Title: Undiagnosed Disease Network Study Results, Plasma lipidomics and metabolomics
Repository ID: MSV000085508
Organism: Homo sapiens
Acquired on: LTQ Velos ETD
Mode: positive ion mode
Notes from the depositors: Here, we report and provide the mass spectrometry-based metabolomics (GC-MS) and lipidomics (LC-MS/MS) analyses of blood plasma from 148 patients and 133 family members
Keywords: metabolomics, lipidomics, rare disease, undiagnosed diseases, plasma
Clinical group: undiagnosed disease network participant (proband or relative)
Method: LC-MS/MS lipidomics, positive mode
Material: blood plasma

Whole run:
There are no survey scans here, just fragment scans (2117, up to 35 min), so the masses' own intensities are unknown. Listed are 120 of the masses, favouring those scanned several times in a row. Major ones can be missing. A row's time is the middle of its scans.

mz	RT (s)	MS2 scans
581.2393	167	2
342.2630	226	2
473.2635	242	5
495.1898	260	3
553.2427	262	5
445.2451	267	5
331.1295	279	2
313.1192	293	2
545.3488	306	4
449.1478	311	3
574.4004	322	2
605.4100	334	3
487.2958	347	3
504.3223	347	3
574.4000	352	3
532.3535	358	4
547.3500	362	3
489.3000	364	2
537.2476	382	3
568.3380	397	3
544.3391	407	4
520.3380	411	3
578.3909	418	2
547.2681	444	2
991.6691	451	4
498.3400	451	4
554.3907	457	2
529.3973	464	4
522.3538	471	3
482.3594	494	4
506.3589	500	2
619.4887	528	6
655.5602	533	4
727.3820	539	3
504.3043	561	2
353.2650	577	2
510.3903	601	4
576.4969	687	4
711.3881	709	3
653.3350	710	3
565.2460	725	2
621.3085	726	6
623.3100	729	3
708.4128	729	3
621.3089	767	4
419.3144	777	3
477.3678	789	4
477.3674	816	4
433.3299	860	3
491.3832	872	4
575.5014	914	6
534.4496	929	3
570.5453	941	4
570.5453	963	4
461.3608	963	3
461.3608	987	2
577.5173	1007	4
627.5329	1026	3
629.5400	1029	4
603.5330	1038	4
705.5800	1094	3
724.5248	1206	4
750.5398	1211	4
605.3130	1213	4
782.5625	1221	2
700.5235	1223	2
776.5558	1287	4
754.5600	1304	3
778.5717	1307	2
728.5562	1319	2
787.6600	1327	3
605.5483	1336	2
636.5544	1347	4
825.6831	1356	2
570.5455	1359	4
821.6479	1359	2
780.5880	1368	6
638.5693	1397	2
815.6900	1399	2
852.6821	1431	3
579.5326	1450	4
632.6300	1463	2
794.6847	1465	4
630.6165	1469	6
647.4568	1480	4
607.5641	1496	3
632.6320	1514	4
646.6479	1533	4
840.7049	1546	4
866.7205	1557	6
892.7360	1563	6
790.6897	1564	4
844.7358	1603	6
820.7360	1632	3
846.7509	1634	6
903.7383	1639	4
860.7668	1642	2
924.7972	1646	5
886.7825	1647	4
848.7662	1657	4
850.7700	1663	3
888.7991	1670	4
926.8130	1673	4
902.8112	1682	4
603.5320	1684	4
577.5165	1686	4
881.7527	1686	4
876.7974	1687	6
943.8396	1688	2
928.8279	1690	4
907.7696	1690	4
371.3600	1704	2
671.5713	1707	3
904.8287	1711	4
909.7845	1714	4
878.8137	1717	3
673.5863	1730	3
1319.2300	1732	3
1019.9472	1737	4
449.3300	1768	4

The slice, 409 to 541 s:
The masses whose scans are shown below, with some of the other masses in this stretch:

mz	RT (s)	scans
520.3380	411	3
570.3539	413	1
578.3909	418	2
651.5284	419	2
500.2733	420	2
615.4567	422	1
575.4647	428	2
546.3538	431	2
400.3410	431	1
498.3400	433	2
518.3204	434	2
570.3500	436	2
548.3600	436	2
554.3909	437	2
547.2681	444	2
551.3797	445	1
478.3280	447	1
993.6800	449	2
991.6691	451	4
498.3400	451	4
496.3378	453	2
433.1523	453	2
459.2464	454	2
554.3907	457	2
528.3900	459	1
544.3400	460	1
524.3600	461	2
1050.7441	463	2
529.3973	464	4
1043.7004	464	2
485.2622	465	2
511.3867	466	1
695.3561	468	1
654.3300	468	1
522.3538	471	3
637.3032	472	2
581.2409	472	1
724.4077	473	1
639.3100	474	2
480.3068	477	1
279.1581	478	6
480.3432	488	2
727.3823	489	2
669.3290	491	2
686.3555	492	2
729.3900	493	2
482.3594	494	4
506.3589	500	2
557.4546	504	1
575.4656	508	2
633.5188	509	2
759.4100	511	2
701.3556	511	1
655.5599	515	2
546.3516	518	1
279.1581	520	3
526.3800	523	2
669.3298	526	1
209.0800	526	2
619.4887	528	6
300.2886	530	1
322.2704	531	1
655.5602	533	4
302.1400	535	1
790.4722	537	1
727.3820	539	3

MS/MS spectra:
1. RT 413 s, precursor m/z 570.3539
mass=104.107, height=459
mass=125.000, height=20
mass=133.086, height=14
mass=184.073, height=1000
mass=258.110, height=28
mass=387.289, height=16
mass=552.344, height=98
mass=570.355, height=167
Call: lysophosphatidylcholine; LPC 22:5; C30H52NO7P; [M+H]+.
Assigned peaks:
- 104.107: C5H14NO+
- 184.073: C5H15NO4P+
- 552.344: C30H51NO6P+ loss of H2O
- 570.355: precursor

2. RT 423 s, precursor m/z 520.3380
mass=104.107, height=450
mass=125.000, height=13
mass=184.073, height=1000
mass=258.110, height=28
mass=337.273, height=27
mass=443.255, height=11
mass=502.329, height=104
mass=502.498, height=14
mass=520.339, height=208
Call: [M+H]+ of LPC 18:2, C26H50NO7P (rule-based lipid annotation).
Assigned peaks:
- 104.107: C5H14NO+
- 184.073: C5H15NO4P+
- 502.329: C26H49NO6P+ loss of H2O
- 520.339: precursor

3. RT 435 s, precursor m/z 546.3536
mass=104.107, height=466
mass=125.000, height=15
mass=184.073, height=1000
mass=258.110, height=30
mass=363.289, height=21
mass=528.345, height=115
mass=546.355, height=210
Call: LPC 20:3, C28H52NO7P, [M+H]+; lysophosphatidylcholine by its class-specific fragments.
Assigned peaks:
- 104.107: C5H14NO+
- 184.073: C5H15NO4P+
- 528.345: C28H51NO6P+ loss of H2O
- 546.355: precursor

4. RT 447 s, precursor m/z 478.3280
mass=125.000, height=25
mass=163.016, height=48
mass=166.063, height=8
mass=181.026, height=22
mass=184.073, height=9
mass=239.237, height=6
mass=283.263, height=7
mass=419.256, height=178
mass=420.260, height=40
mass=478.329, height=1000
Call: Composition C24H49NO6P+; not identified further. Class: Glycerophospholipids.
Assigned peaks:
- 125.000: C2H6O4P+
- 163.016: C5H8O4P+
- 166.063: C5H13NO3P+
- 181.026: C5H10O5P+
- 184.073: C5H15NO4P+
- 419.256: C21H40O6P+ loss of C3H9N
- 478.329: precursor

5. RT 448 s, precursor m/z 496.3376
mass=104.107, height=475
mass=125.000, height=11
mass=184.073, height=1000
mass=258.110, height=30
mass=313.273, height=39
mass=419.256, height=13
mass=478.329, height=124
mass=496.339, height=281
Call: [M+H]+ of LPC 16:0, C24H50NO7P (rule-based lipid annotation).
Assigned peaks:
- 104.107: C5H14NO+
- 184.073: C5H15NO4P+
- 478.329: C24H49NO6P+ loss of H2O
- 496.339: precursor

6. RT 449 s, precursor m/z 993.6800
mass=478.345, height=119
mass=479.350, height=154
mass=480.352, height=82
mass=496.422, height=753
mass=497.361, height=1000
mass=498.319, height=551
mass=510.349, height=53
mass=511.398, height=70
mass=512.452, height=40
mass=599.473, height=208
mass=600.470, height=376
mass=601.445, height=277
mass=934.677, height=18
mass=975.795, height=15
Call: Ion formula probably C48H101N2O14P2+. What was isolated is the M+2 isotope of that ion.

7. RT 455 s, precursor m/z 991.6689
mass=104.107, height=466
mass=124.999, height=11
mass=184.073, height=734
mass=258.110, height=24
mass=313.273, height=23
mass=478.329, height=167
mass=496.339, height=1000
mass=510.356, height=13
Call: Elutes with scan 5, and together they fit one molecule, C24H50NO7P, as [M+H]+ there and [2M+H]+ here. That would make the ion C48H101N2O14P2+.
Assigned peaks:
- 104.107: C5H14NO+
- 184.073: C5H15NO4P+
- 478.329: C24H49NO6P+
- 496.339: C24H51NO7P+

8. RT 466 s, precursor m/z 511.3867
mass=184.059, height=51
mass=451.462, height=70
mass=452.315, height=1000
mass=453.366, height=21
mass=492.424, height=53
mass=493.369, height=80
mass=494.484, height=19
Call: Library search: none. Candidate ion formulas, none certain: C32H51N2O3+, score 0.13. Precursor loses C3H9N to 452.315.

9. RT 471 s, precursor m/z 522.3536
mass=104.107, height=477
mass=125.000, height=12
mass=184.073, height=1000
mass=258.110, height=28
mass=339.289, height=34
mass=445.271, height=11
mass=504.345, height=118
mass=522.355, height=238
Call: Lipid: LPC 18:1 (C26H52NO7P, [M+H]+).
Assigned peaks:
- 104.107: C5H14NO+
- 184.073: C5H15NO4P+
- 504.345: C26H51NO6P+ loss of H2O
- 522.355: precursor

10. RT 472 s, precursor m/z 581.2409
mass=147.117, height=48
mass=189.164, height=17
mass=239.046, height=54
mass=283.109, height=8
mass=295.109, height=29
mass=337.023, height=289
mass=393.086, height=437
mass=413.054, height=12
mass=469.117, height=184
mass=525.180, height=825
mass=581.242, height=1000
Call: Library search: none. Candidate ion formulas, none certain: C29H43O8P2+, score 0.31. Precursor loses C4H8 to 525.180. By mass alone: 147.117 C11H15+.

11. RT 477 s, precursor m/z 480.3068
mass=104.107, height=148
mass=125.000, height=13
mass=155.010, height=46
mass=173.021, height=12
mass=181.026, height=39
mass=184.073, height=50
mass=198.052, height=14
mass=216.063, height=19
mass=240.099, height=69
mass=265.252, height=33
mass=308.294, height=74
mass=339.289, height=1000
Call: Composition C23H47NO7P+; not identified further. Class: Glycerophospholipids.
Assigned peaks:
- 104.107: C5H14NO+
- 155.010: C3H8O5P+
- 184.073: C5H15NO4P+
- 240.099: C8H19NO5P+
- 308.294: C20H38NO+
- 339.289: C21H39O3+

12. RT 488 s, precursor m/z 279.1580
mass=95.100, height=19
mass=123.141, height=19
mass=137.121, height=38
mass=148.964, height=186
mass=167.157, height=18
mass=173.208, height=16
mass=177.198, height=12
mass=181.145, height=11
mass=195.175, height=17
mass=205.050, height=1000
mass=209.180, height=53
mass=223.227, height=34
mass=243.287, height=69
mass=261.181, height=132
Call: Composition C16H23O4+; not identified further. This scan alone may not settle the call. Some main peaks are unassigned, so the spectrum may be mixed.

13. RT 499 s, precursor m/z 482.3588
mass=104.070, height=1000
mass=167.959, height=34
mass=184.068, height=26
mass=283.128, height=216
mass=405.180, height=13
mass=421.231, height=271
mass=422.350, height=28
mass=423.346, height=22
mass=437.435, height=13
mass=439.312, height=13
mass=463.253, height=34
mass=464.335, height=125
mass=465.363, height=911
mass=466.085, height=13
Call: Composition C24H53NO6P+; not identified further. This scan alone may not settle the call.

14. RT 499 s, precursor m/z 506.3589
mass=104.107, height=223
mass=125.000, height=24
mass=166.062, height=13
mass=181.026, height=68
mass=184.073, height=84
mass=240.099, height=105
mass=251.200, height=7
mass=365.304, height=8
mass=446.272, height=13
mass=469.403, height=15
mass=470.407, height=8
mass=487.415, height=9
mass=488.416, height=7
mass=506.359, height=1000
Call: Likely formula C26H52NO6P ([M+H]+, ion C26H53NO6P+). Class: Glycerophospholipids.
Assigned peaks:
- 104.107: C5H14NO+
- 125.000: C2H6O4P+
- 166.062: C5H13NO3P+
- 181.026: C5H10O5P+
- 184.073: C5H15NO4P+
- 240.099: C8H19NO5P+
- 506.359: precursor

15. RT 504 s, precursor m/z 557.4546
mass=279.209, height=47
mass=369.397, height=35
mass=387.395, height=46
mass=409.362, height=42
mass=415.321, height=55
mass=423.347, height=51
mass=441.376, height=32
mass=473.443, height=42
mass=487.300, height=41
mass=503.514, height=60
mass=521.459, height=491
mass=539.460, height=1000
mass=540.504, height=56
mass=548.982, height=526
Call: Ion formula probably C36H61O4+.

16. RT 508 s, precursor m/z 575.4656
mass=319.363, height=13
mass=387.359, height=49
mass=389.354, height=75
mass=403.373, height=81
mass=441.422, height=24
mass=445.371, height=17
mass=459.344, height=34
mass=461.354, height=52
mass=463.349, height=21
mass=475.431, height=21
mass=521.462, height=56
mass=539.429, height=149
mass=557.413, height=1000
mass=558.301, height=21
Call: Composition C36H63O5+; not identified further. This scan alone may not settle the call. Some main peaks are unassigned, so the spectrum may be mixed.

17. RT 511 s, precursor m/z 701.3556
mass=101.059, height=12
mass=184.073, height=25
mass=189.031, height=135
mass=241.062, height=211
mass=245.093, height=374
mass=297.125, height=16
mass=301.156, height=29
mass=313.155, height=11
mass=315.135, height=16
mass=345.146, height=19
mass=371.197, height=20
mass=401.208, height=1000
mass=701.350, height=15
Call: Ion formula probably C35H59O10P2+.
Assigned peaks:
- 189.031: C7H10O4P+
- 241.062: C11H14O4P+
- 245.093: C11H18O4P+
- 401.208: C20H34O6P+
- 701.350: precursor

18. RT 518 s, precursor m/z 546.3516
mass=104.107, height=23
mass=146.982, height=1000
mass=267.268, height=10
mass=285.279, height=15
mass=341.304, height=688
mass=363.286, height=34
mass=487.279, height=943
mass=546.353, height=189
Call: Likely the lipid LPC 18:0 (C26H54NO7P, [M+Na]+).
Assigned peaks:
- 146.982: C2H5NaO4P+
- 341.304: C21H41O3+
- 487.279: C23H45NaO7P+ loss of C3H9N
- 546.353: precursor

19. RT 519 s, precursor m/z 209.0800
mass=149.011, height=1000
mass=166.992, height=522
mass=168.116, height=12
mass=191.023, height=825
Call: Ion formula probably C11H13O4+. This scan alone may not settle the call. Some main peaks are unassigned, so the spectrum may be mixed.

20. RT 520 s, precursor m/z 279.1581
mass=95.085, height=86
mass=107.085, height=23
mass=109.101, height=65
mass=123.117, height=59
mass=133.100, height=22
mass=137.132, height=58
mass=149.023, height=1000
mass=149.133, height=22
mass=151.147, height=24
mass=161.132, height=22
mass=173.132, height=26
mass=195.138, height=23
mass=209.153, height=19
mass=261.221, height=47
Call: Tentatively Dibutyl phthalate, CCCCOC(=O)c1ccccc1C(=O)OCCCC or a related isomer (C16H22O4, [M+H]+). Class: Benzene and substituted derivatives.
Assigned peaks:
- 95.085: C7H11+
- 109.101: C8H13+
- 123.117: C9H15+
- 137.132: C10H17+
- 149.023: C8H5O3+

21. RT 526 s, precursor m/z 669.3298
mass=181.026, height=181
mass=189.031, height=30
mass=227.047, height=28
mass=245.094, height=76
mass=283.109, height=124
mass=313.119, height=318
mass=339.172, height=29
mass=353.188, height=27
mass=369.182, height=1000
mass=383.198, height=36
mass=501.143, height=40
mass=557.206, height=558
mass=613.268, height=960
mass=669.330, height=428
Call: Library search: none. Candidate ion formulas, none certain: C34H55O9P2+, score 0.16. Precursor loses C4H8 to 613.268.

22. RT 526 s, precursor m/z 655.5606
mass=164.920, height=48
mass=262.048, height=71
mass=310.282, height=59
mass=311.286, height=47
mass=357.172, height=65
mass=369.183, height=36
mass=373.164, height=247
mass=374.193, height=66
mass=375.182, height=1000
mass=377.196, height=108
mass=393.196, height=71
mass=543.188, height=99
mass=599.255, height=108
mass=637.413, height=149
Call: Ion formula probably C38H75N2O6+. This scan alone may not settle the call.

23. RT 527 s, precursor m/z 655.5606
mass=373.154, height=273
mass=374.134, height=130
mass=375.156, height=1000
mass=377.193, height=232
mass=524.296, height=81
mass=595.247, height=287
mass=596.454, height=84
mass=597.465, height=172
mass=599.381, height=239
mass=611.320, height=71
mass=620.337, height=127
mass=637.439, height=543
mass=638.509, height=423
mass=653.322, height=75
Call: Ion formula probably C38H75N2O6+. This scan alone may not settle the call.

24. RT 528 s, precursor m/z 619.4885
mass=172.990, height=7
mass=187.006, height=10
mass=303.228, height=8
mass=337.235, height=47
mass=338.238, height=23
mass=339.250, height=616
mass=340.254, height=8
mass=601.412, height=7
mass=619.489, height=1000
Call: Ion formula probably C36H68NaO6+.
Assigned peaks:
- 337.235: C18H34NaO4+
- 339.250: C18H36NaO4+
- 619.489: precursor

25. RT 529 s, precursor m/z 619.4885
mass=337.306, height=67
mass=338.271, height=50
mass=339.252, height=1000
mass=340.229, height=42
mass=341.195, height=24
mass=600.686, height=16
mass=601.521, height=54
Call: Ion formula probably C36H68NaO6+.
Assigned peaks:
- 339.252: C20H35O4+

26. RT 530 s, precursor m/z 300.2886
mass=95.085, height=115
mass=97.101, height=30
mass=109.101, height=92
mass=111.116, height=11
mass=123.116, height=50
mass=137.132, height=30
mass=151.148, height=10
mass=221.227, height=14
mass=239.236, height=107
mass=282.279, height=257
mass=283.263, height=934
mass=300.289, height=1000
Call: Likely Palmitoylethanolamide, CCCCCCCCCCCCCCCC(=O)NCCO or a close isomer (C18H37NO2, [M+H]+). Class: Organonitrogen compounds.
Assigned peaks:
- 95.085: C7H11+
- 109.101: C8H13+
- 123.116: C9H15+
- 239.236: C16H31O+ loss of C2H7NO
- 282.279: C18H36NO+ loss of H2O
- 283.263: C18H35O2+ loss of NH3
- 300.289: precursor

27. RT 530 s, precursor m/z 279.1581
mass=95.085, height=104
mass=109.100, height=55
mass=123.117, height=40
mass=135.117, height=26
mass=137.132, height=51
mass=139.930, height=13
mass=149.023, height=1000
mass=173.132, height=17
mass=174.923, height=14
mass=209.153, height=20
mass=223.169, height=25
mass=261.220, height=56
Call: Tentatively Dibutyl phthalate, CCCCOC(=O)c1ccccc1C(=O)OCCCC or a related isomer (C16H22O4, [M+H]+). Class: Benzene and substituted derivatives.
Assigned peaks:
- 95.085: C7H11+
- 109.100: C8H13+
- 137.132: C10H17+
- 149.023: C8H5O3+

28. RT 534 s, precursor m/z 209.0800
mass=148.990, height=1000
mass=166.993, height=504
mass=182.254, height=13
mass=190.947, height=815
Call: Ion formula probably C11H13O4+. Some main peaks are unassigned, so the spectrum may be mixed.

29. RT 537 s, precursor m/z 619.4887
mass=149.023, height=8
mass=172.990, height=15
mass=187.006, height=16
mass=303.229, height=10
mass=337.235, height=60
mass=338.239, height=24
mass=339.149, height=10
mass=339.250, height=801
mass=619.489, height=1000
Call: Ion formula probably C36H68NaO6+.
Assigned peaks:
- 337.235: C18H34NaO4+
- 339.250: C18H36NaO4+
- 619.489: precursor

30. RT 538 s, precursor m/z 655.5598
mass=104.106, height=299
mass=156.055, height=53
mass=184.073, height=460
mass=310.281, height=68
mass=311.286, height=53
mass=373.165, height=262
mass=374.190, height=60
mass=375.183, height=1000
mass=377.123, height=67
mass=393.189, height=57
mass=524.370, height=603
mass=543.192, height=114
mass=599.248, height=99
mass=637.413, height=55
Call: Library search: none. No formula scored well. By mass alone: 156.055 C9H6N3+, 104.106 C5H14NO+. Often a marker: 104.106 (choline); isomers are possible.

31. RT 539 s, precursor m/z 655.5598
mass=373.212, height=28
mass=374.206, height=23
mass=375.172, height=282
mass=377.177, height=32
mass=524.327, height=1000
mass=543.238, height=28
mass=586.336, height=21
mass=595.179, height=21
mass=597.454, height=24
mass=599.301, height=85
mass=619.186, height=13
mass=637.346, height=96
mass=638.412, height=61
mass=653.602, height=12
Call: Ion formula probably C38H75N2O6+. This scan alone may not settle the call. Some main peaks are unassigned, so the spectrum may be mixed.

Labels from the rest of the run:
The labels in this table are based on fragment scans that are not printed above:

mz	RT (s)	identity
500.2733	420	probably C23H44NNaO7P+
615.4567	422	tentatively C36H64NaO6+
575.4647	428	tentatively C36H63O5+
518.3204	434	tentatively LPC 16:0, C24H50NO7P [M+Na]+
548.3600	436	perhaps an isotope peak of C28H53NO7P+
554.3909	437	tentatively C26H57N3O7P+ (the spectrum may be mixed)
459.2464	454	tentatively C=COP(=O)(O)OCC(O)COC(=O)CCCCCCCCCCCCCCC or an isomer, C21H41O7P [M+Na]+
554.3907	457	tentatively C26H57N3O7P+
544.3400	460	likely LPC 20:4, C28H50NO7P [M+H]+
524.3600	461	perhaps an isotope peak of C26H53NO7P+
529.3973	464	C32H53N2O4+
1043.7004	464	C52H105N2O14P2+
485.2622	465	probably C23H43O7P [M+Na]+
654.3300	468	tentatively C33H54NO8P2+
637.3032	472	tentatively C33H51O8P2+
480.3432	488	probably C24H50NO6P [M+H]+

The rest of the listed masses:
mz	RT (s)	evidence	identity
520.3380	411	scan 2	LPC 18:2, C26H50NO7P [M+H]+
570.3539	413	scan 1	LPC 22:5, C30H52NO7P [M+H]+
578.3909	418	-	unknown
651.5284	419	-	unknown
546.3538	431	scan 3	LPC 20:3, C28H52NO7P [M+H]+
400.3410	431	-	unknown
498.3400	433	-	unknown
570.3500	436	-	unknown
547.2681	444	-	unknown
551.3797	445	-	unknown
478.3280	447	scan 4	C24H49NO6P+
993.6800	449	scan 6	perhaps an isotope peak of C48H101N2O14P2+
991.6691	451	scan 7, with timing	probably [2M+H]+ of the molecule that gives 496.3378 (LPC 16:0)
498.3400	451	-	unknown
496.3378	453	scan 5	LPC 16:0, C24H50NO7P [M+H]+
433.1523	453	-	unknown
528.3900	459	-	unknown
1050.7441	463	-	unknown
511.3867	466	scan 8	unknown
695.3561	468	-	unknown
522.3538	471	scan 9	LPC 18:1, C26H52NO7P [M+H]+
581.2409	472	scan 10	unknown
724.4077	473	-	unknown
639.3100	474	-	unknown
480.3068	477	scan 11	C23H47NO7P+
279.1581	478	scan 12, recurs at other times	probably C16H23O4+ (the spectrum may be mixed) (perhaps background, or a peak's tail)
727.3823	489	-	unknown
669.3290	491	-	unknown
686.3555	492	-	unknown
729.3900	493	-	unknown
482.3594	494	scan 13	probably C24H53NO6P+
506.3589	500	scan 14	probably C26H52NO6P [M+H]+
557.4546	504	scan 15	tentatively C36H61O4+
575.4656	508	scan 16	probably C36H63O5+ (the spectrum may be mixed)
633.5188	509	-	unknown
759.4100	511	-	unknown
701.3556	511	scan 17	tentatively C35H59O10P2+
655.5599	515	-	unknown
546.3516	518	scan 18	likely LPC 18:0, C26H54NO7P [M+Na]+
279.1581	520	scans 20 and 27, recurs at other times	tentatively Dibutyl phthalate or an isomer, C16H22O4 [M+H]+, usually a lab contaminant (perhaps background, or a peak's tail)
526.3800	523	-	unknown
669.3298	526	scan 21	unknown
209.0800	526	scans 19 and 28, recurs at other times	tentatively C11H13O4+ (the spectrum may be mixed) (perhaps background, or a peak's tail)
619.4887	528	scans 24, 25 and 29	tentatively C36H68NaO6+
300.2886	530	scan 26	likely Palmitoylethanolamide or an isomer, C18H37NO2 [M+H]+
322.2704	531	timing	probably [M+Na]+ of the molecule that gives 300.2886 (likely Palmitoylethanolamide or an isomer)
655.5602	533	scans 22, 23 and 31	tentatively C38H75N2O6+
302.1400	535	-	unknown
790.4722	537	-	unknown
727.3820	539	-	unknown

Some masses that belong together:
- At 453 s, 2 masses probably come from one molecule, LPC 16:0 (C24H50NO7P): 496.3378 [M+H]+ and 991.6691 [2M+H]+.
- At 530 s, 2 masses probably come from one molecule, likely Palmitoylethanolamide or an isomer (C18H37NO2): 300.2886 [M+H]+ and 322.2704 [M+Na]+.